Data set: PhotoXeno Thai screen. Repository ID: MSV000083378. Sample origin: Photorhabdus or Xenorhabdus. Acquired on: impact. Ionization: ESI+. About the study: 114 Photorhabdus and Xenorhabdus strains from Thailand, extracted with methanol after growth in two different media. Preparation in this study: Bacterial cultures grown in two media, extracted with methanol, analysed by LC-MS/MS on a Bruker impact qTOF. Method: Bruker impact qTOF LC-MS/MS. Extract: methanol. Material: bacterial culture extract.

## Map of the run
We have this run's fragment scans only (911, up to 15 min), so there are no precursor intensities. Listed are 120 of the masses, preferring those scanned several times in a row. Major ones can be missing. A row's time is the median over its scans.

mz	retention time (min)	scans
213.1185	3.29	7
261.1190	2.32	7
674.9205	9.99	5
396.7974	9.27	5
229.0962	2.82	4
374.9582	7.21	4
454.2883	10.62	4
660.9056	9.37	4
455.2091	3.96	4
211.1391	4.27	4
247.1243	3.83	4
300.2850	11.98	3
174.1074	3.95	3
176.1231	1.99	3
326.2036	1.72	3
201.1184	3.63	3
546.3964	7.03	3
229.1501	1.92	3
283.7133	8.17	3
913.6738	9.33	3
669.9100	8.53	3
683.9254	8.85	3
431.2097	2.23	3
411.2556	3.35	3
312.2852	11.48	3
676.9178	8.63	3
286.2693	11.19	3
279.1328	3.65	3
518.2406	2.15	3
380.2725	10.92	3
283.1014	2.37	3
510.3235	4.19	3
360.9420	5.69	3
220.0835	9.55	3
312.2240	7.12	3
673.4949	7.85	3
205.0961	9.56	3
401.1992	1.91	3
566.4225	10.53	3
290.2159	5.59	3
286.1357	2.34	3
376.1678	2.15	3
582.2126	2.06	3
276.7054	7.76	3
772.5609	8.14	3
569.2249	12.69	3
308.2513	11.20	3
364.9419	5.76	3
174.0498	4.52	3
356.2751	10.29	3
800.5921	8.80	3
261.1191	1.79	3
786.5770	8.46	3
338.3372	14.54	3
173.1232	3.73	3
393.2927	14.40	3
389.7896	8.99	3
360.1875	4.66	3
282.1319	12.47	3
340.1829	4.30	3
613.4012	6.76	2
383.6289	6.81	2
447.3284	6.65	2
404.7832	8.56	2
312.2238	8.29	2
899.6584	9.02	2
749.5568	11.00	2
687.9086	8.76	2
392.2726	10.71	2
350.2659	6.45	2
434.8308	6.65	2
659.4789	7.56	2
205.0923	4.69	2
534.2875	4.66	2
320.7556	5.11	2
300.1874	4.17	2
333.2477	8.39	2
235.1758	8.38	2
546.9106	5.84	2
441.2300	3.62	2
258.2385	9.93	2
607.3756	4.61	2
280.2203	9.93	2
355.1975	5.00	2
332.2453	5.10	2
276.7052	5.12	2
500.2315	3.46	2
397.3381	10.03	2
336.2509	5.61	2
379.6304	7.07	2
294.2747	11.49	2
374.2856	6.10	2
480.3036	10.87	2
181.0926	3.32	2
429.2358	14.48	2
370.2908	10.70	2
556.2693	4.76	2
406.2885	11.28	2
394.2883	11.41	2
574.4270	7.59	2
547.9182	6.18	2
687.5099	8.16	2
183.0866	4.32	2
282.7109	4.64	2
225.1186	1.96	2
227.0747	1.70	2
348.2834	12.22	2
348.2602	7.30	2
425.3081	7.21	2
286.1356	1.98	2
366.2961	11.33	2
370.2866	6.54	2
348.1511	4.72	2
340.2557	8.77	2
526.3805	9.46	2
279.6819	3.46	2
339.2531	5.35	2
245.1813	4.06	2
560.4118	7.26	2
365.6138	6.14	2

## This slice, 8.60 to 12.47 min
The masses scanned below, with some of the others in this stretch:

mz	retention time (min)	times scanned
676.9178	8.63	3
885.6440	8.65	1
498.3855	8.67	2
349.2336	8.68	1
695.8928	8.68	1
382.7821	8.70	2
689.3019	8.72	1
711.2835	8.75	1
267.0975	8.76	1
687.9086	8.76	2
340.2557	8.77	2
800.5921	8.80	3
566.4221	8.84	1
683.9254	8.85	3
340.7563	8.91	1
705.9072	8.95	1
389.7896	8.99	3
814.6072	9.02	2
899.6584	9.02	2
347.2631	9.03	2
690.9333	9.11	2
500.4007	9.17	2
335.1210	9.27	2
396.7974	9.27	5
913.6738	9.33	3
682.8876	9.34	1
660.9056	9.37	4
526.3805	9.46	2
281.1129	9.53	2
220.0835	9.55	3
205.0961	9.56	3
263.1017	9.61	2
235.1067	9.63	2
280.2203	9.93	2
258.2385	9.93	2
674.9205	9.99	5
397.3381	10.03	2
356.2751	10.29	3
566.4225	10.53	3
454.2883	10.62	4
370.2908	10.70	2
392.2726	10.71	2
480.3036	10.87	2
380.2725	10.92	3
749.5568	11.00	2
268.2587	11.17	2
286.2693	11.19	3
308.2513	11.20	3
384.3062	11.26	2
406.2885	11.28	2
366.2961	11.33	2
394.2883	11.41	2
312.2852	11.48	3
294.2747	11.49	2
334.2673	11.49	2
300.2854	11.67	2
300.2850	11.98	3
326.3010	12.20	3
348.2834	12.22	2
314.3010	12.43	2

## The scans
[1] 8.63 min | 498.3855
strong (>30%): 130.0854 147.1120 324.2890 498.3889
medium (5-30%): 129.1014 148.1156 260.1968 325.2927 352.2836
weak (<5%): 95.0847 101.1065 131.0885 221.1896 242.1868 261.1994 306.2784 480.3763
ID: C27H52N3O5+; most likely C27H51N3O5 as [M+H]+. No structure assigned.
Peak formulas, by exact mass: 130.0854: C6H12NO2+; 147.1120: C6H15N2O2+; 324.2890: C20H38NO2+; 352.2836: C21H38NO3+; 498.3889: C27H52N3O5+ precursor

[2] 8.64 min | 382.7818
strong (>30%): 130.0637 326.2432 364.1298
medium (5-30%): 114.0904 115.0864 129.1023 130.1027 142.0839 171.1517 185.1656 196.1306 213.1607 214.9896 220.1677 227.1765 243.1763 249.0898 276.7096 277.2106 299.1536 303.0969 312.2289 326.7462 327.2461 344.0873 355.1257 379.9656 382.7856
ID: By mass alone: 115.0864 C5H11N2O+.

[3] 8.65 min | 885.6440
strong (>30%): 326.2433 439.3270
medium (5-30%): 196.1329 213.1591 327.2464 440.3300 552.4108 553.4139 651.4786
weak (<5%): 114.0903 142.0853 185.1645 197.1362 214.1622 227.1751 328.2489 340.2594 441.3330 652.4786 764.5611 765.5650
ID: C48H85N8O7+; most likely C48H84N8O7 as [M+H]+. No structure assigned.
Candidates for C48H84N8O7 [M+H]+, with the chance of each: CNC(C(=O)NC(C(=O)N(C)C(C(=O)N(C)C(C(=O)NC(C(=O)N(C)C(C(=O)N(C)C(C(=O)NCCc1ccccc1)C(C)C)C(C)C)C(C)C)C(C)C)C(C)C)C(C)C)C(C)C 19%; CNC(C(=O)NC(C(=O)N(C)C(C(=O)N(C)C(C(=O)N(C)C(C(=O)NC(C(=O)N(C)C(C(=O)NCCc1ccccc1)C(C)C)C(C)C)C(C)C)C(C)C)C(C)C)C(C)C)C(C)C (in silico) 16%; other 65%
Peak formulas, by exact mass: 142.0853: C7H12NO2+; 185.1645: C10H21N2O+; 196.1329: C11H18NO2+; 213.1591: C11H21N2O2+

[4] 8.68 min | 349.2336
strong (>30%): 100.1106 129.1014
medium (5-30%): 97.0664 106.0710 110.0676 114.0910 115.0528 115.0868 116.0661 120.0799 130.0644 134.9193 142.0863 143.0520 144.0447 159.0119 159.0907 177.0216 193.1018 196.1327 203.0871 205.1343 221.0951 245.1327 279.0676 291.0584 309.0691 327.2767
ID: By mass alone: 115.0868 C5H11N2O+, 100.1106 C6H14N+.

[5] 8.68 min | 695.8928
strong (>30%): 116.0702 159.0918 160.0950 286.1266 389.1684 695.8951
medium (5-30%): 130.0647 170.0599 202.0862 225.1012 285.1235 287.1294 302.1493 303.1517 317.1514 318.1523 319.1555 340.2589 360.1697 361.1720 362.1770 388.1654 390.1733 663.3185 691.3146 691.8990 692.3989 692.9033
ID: By mass alone: 116.0702 C5H10NO2+.

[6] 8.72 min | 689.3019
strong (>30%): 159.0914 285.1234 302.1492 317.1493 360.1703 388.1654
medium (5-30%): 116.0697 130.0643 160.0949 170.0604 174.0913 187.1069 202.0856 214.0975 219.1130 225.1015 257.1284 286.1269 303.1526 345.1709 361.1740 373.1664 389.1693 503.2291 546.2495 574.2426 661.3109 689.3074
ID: [M+H]+ of xeneprotide A (C39H40N6O6); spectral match. CC1OC(=O)C2CCCN2C(=O)C(Cc2c[nH]c3ccccc23)NC(=O)C(Cc2c[nH]c3ccccc23)NC(=O)C1NC(=O)Cc1ccccc1. Belongs to Peptidomimetics.
Peak formulas, by exact mass: 116.0697: C5H10NO2+; 130.0643: C9H8N+ indolylmethyl (quinolinium); 159.0914: C10H11N2+ tryptophan immonium; 170.0604: C11H8NO+; 174.0913: C11H12NO+; 202.0856: C12H12NO2+; 214.0975: C12H12N3O+; 225.1015: C14H13N2O+; 574.2426: C34H32N5O4+; 661.3109: C38H41N6O5+ (loss of CO); 689.3074: C39H41N6O6+ precursor

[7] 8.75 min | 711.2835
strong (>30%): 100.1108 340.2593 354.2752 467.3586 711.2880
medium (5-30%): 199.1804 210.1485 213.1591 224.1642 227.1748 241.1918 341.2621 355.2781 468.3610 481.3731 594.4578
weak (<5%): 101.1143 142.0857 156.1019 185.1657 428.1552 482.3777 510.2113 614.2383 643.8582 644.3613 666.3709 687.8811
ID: Appears at about the same time as scan 6, and together they fit one molecule, C39H40N6O6, as [M+H]+ there and [M+Na]+ here. That would make the ion C39H40N6NaO6+.

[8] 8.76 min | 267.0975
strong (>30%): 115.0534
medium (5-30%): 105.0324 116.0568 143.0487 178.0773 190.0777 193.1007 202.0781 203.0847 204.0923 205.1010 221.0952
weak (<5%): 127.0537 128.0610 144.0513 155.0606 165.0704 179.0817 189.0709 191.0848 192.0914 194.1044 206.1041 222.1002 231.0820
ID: Ion formula probably C17H15O3+. A better scan would help confirm this.
Peak formulas, by exact mass: 105.0324: C7H5O+; 115.0534: C9H7+; 143.0487: C10H7O+; 193.1007: C15H13+ (loss of C2H2O3); 203.0847: C16H11+ (loss of CH2O2 + H2O); 205.1010: C16H13+ (loss of CH2O3); 221.0952: C16H13O+ (loss of CH2O2)

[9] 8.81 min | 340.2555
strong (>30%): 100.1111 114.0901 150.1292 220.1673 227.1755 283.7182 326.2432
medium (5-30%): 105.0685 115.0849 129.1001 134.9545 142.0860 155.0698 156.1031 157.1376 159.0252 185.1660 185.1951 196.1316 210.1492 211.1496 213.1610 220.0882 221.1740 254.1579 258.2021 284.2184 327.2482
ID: By mass alone: 115.0849 C5H11N2O+, 100.1111 C6H14N+. Tentative formulas, best first: C18H34N3O3+, score 0.11.

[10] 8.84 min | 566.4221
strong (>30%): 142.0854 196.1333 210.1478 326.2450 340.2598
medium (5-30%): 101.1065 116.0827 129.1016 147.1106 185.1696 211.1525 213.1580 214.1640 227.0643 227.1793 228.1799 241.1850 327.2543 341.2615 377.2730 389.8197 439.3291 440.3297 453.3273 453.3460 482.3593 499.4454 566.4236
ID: Ion formula probably C30H56N5O5+.
Peak formulas, by exact mass: 101.1065: C5H13N2+; 142.0854: C7H12NO2+; 196.1333: C11H18NO2+; 210.1478: C12H20NO2+; 213.1580: C11H21N2O2+; 214.1640: C9H20N5O+; 227.0643: C9H11N2O5+; 227.1793: C17H23+; 326.2450: C17H32N3O3+; 340.2598: C18H34N3O3+; 377.2730: C17H37N4O5+; 453.3273: C25H45N2O5+; 482.3593: C26H48N3O5+ (loss of C4H8N2); 566.4236: C30H56N5O5+ precursor

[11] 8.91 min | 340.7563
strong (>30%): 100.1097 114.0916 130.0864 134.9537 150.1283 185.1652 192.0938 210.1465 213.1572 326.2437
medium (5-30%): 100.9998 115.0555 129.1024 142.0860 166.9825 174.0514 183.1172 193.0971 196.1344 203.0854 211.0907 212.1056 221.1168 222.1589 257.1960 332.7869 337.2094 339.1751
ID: By mass alone: 100.1097 C6H14N+.

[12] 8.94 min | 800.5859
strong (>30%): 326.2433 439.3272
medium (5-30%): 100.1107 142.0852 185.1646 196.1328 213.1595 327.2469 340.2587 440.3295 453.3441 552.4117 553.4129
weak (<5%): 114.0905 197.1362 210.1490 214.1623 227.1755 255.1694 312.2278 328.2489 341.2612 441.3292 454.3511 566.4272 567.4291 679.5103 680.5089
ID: C44H78N7O6+; most likely C44H77N7O6 as [M+H]+. No structure assigned. Likely class: Carboxylic acids and derivatives.
Candidates for C44H77N7O6 [M+H]+, with the chance of each: CNC(C(=O)NC(C(=O)N(C)C(C(=O)N(C)C(C(=O)N(C)C(C(=O)N(C)C(CC(C)C)C(=O)NCCc1ccccc1)C(C)C)C(C)C)C(C)C)C(C)C)C(C)C (in silico) 12%; Rhabdopeptide 5, CNC(CC(C)C)C(=O)N(C)C(C(=O)NC(C(=O)N(C)C(C(=O)N(C)C(C(=O)N(C)C(C(=O)NCCc1ccccc1)C(C)C)C(C)C)C(C)C)C(C)C)C(C)C 6%; other 82%
Peak formulas, by exact mass: 100.1107: C6H14N+; 142.0852: C7H12NO2+; 185.1646: C10H21N2O+; 196.1328: C11H18NO2+; 210.1490: C12H20NO2+; 213.1595: C11H21N2O2+

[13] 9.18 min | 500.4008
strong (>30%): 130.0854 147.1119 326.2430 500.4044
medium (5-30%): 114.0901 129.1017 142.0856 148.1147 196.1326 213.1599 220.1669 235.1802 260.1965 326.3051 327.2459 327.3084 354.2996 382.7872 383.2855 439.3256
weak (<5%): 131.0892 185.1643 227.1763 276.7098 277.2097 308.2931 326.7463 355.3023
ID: C27H54N3O5+; most likely C27H53N3O5 as [M+H]+. No structure assigned. Likely class: Polypeptides.
Peak formulas, by exact mass: 114.0901: C6H12NO+; 130.0854: C6H12NO2+; 142.0856: C7H12NO2+; 147.1119: C6H15N2O2+; 185.1643: C10H21N2O+; 196.1326: C11H18NO2+; 213.1599: C11H21N2O2+; 235.1802: C14H23N2O+; 326.2430: C17H32N3O3+; 326.3051: C20H40NO2+; 354.2996: C21H40NO3+; 383.2855: C21H39N2O4+; 500.4044: C27H54N3O5+ precursor

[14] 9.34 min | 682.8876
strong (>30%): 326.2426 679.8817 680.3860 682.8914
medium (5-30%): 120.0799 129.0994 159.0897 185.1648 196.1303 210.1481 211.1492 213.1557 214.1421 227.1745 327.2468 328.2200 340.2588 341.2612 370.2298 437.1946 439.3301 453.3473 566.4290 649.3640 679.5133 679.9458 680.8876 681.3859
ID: Not annotated.

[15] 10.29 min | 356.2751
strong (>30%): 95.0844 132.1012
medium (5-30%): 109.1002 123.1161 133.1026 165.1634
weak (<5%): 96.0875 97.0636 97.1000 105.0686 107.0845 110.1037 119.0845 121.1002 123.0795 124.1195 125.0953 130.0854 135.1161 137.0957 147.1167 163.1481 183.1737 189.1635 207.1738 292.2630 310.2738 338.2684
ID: Ion formula C20H38NO4+; adduct and structure open. Likely class: Carboxylic acids and derivatives.
Peak formulas, by exact mass: 95.0844: C7H11+; 97.1000: C7H13+; 107.0845: C8H11+; 109.1002: C8H13+; 119.0845: C9H11+; 123.1161: C9H15+; 130.0854: C6H12NO2+; 132.1012: C6H14NO2+; 165.1634: C12H21+; 189.1635: C14H21+

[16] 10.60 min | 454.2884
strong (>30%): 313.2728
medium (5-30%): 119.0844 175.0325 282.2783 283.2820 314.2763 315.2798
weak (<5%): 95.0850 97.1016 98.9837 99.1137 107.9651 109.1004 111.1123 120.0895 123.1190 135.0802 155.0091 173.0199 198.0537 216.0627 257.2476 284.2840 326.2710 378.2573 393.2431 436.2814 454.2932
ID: lysophosphatidylethanolamine; LPE 16:0; C21H44NO7P; [M+H]+. The spectrum gives chain length, not branching or attachment site.
Peak formulas, by exact mass: 95.0850: C7H11+; 119.0844: C9H11+; 155.0091: C3H8O5P+; 282.2783: C18H36NO+; 313.2728: C19H37O3+; 454.2932: C21H45NO7P+ precursor

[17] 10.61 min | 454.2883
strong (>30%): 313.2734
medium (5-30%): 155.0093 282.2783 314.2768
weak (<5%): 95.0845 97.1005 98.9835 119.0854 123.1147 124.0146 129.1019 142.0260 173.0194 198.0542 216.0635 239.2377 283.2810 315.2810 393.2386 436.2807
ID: lysophosphatidylethanolamine; LPE 16:0; C21H44NO7P; [M+H]+.
Peak formulas, by exact mass: 95.0845: C7H11+; 155.0093: C3H8O5P+; 282.2783: C18H36NO+; 313.2734: C19H37O3+

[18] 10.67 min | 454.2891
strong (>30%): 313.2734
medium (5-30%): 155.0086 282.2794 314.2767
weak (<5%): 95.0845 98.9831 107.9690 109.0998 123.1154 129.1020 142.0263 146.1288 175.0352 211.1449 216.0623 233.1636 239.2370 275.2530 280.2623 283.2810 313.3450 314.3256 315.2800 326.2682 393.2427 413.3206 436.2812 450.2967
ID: LPE 16:0, C21H44NO7P, [M+H]+; lysophosphatidylethanolamine by its class-specific fragments. The spectrum gives chain length, not branching or attachment site.
Peak formulas, by exact mass: 155.0086: C3H8O5P+; 282.2794: C18H36NO+; 313.2734: C19H37O3+

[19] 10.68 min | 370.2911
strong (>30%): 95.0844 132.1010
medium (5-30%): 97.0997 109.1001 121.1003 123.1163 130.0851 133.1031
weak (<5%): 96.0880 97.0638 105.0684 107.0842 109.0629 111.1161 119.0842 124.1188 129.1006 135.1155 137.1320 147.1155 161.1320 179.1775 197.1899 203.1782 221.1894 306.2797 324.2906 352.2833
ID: Ion formula probably C21H40NO4+. Likely class: Carboxylic acids and derivatives.
Peak formulas, by exact mass: 95.0844: C7H11+; 97.0997: C7H13+; 107.0842: C8H11+; 109.1001: C8H13+; 121.1003: C9H13+; 123.1163: C9H15+; 130.0851: C6H12NO2+; 132.1010: C6H14NO2+; 147.1155: C11H15+

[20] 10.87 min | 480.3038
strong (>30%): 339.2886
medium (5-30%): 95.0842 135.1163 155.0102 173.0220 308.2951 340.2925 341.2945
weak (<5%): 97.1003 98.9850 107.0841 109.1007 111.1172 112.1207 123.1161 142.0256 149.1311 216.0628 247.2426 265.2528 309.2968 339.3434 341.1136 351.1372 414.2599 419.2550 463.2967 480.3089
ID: LPE 18:1, C23H46NO7P, [M+H]+; lysophosphatidylethanolamine by its class-specific fragments. The chain is known only by its carbons and double bonds.
Peak formulas, by exact mass: 95.0842: C7H11+; 97.1003: C7H13+; 135.1163: C10H15+; 265.2528: C18H33O+; 308.2951: C20H38NO+; 339.2886: C21H39O3+; 480.3089: C23H47NO7P+ precursor

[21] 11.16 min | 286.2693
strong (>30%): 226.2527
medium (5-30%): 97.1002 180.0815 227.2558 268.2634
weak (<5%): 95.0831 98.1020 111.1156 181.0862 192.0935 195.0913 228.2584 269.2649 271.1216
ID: C17H36NO2+; most likely C17H35NO2 as [M+H]+. No structure assigned.
Peak formulas, by exact mass: 97.1002: C7H13+; 226.2527: C15H32N+ (loss of C2H4O2); 268.2634: C17H34NO+ (loss of H2O)

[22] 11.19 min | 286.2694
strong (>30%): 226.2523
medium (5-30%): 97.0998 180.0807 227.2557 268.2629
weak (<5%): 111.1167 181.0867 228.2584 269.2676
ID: C17H36NO2+; most likely C17H35NO2 as [M+H]+. No structure assigned.
Peak formulas, by exact mass: 97.0998: C7H13+; 226.2523: C15H32N+ (loss of C2H4O2); 268.2629: C17H34NO+ (loss of H2O)

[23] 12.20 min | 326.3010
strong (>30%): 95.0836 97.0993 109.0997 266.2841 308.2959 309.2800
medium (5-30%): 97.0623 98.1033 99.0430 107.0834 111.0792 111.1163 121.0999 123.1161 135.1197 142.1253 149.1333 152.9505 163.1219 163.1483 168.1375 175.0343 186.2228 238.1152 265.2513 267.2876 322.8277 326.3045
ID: C20H40NO2+; most likely C20H39NO2 as [M+H]+. No structure assigned.
Peak formulas, by exact mass: 95.0836: C7H11+; 97.0993: C7H13+; 99.0430: C5H7O2+; 107.0834: C8H11+; 109.0997: C8H13+; 111.0792: C7H11O+; 111.1163: C8H15+; 121.0999: C9H13+; 123.1161: C9H15+; 149.1333: C11H17+; 163.1483: C12H19+; 168.1375: C10H18NO+; 265.2513: C18H33O+ (loss of C2H7NO); 266.2841: C18H36N+ (loss of C2H4O2); 308.2959: C20H38NO+ (loss of H2O); 309.2800: C20H37O2+ (loss of NH3); 326.3045: C20H40NO2+ precursor

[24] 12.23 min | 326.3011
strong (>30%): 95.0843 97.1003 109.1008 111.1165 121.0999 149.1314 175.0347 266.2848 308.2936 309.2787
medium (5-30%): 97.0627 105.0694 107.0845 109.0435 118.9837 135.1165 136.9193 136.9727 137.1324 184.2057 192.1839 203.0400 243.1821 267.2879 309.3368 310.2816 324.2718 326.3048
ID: C20H40NO2+; most likely C20H39NO2 as [M+H]+. No structure assigned.
Peak formulas, by exact mass: 95.0843: C7H11+; 97.0627: C6H9O+; 97.1003: C7H13+; 105.0694: C8H9+; 107.0845: C8H11+; 109.1008: C8H13+; 111.1165: C8H15+; 121.0999: C9H13+; 135.1165: C10H15+; 137.1324: C10H17+; 149.1314: C11H17+; 184.2057: C12H26N+; 266.2848: C18H36N+ (loss of C2H4O2); 308.2936: C20H38NO+ (loss of H2O); 309.2787: C20H37O2+ (loss of NH3); 326.3048: C20H40NO2+ precursor

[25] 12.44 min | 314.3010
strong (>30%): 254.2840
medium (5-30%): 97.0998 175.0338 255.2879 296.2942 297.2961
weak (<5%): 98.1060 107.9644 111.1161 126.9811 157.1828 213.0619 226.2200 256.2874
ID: C19H40NO2+; most likely C19H39NO2 as [M+H]+. No structure assigned. Likely class: Carboxylic acids and derivatives.
Candidates for C19H39NO2 [M+H]+, with the chance of each: CCCCCCCCCCCCCCC(O)C(C)NC(C)=O (in silico) 10%; other 90%
Peak formulas, by exact mass: 97.0998: C7H13+; 254.2840: C17H36N+ (loss of C2H4O2); 296.2942: C19H38NO+ (loss of H2O)

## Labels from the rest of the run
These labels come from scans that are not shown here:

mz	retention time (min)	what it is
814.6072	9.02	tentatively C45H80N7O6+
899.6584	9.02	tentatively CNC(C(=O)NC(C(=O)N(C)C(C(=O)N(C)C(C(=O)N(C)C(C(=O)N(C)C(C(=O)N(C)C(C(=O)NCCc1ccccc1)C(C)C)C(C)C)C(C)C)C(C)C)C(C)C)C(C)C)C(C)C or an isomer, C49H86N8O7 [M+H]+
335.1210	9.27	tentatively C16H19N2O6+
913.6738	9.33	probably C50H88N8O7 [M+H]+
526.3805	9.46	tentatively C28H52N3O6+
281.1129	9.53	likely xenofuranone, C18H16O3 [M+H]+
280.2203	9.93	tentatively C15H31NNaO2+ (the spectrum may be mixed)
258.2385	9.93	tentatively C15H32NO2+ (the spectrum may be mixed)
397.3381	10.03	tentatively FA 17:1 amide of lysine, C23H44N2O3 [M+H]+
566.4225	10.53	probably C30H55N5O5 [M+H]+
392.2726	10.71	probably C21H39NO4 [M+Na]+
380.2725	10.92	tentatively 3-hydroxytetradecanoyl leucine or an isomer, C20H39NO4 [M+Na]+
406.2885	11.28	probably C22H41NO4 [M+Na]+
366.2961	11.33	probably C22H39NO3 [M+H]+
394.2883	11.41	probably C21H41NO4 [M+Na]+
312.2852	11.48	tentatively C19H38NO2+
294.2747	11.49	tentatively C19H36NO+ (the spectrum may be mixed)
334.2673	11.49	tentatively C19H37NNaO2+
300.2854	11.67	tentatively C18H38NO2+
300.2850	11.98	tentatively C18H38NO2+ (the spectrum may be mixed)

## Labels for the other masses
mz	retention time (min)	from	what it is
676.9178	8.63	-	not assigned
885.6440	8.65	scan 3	probably C48H84N8O7 [M+H]+
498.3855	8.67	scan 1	probably C27H51N3O5 [M+H]+
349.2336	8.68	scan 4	not assigned
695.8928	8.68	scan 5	not assigned
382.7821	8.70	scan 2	not assigned
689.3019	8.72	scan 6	putatively xeneprotide A, C39H40N6O6 [M+H]+
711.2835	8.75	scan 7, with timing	probably [M+Na]+ of the molecule that gives 689.3019 (putatively xeneprotide A)
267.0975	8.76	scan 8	tentatively C17H15O3+
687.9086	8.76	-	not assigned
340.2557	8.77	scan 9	not assigned
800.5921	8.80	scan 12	probably C44H77N7O6 [M+H]+
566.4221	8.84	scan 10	tentatively C30H56N5O5+
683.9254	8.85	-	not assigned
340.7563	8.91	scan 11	not assigned
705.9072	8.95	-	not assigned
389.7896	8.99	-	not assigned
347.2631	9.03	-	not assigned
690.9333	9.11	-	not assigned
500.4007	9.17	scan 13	probably C27H53N3O5 [M+H]+
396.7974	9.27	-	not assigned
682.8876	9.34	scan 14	not assigned
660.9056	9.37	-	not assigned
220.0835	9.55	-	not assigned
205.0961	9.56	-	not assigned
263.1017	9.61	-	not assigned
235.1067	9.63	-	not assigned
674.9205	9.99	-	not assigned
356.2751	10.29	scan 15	C20H38NO4+
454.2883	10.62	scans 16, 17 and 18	LPE 16:0, C21H44NO7P [M+H]+
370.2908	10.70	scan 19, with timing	probably [M+H]+ of the molecule that gives 392.2726 (C21H39NO4)
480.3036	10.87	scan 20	LPE 18:1, C23H46NO7P [M+H]+
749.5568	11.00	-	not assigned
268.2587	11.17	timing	probably [M+H-H2O]+ of the molecule that gives 286.2693 (C17H35NO2)
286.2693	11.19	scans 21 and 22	probably C17H35NO2 [M+H]+
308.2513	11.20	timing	probably [M+Na]+ of the molecule that gives 286.2693 (C17H35NO2)
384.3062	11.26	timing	probably [M+H]+ of the molecule that gives 406.2885 (C22H41NO4)
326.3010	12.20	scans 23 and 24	probably C20H39NO2 [M+H]+
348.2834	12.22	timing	probably [M+Na]+ of the molecule that gives 326.3010 (C20H39NO2)
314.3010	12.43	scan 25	probably C19H39NO2 [M+H]+

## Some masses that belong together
- At 8.72 min, 2 masses probably come from one molecule, putatively xeneprotide A (C39H40N6O6): 689.3019 [M+H]+ and 711.2835 [M+Na]+.
- At 10.71 min, 2 masses probably come from one molecule, C21H39NO4: 392.2726 [M+Na]+ and 370.2908 [M+H]+.
- At 11.19 min, 3 masses probably come from one molecule, C17H35NO2: 286.2693 [M+H]+, 308.2513 [M+Na]+ and 268.2587 [M+H-H2O]+.
- At 11.28 min, 2 masses probably come from one molecule, C22H41NO4: 406.2885 [M+Na]+ and 384.3062 [M+H]+.
- At 12.20 min, 2 masses probably come from one molecule, C20H39NO2: 326.3010 [M+H]+ and 348.2834 [M+Na]+.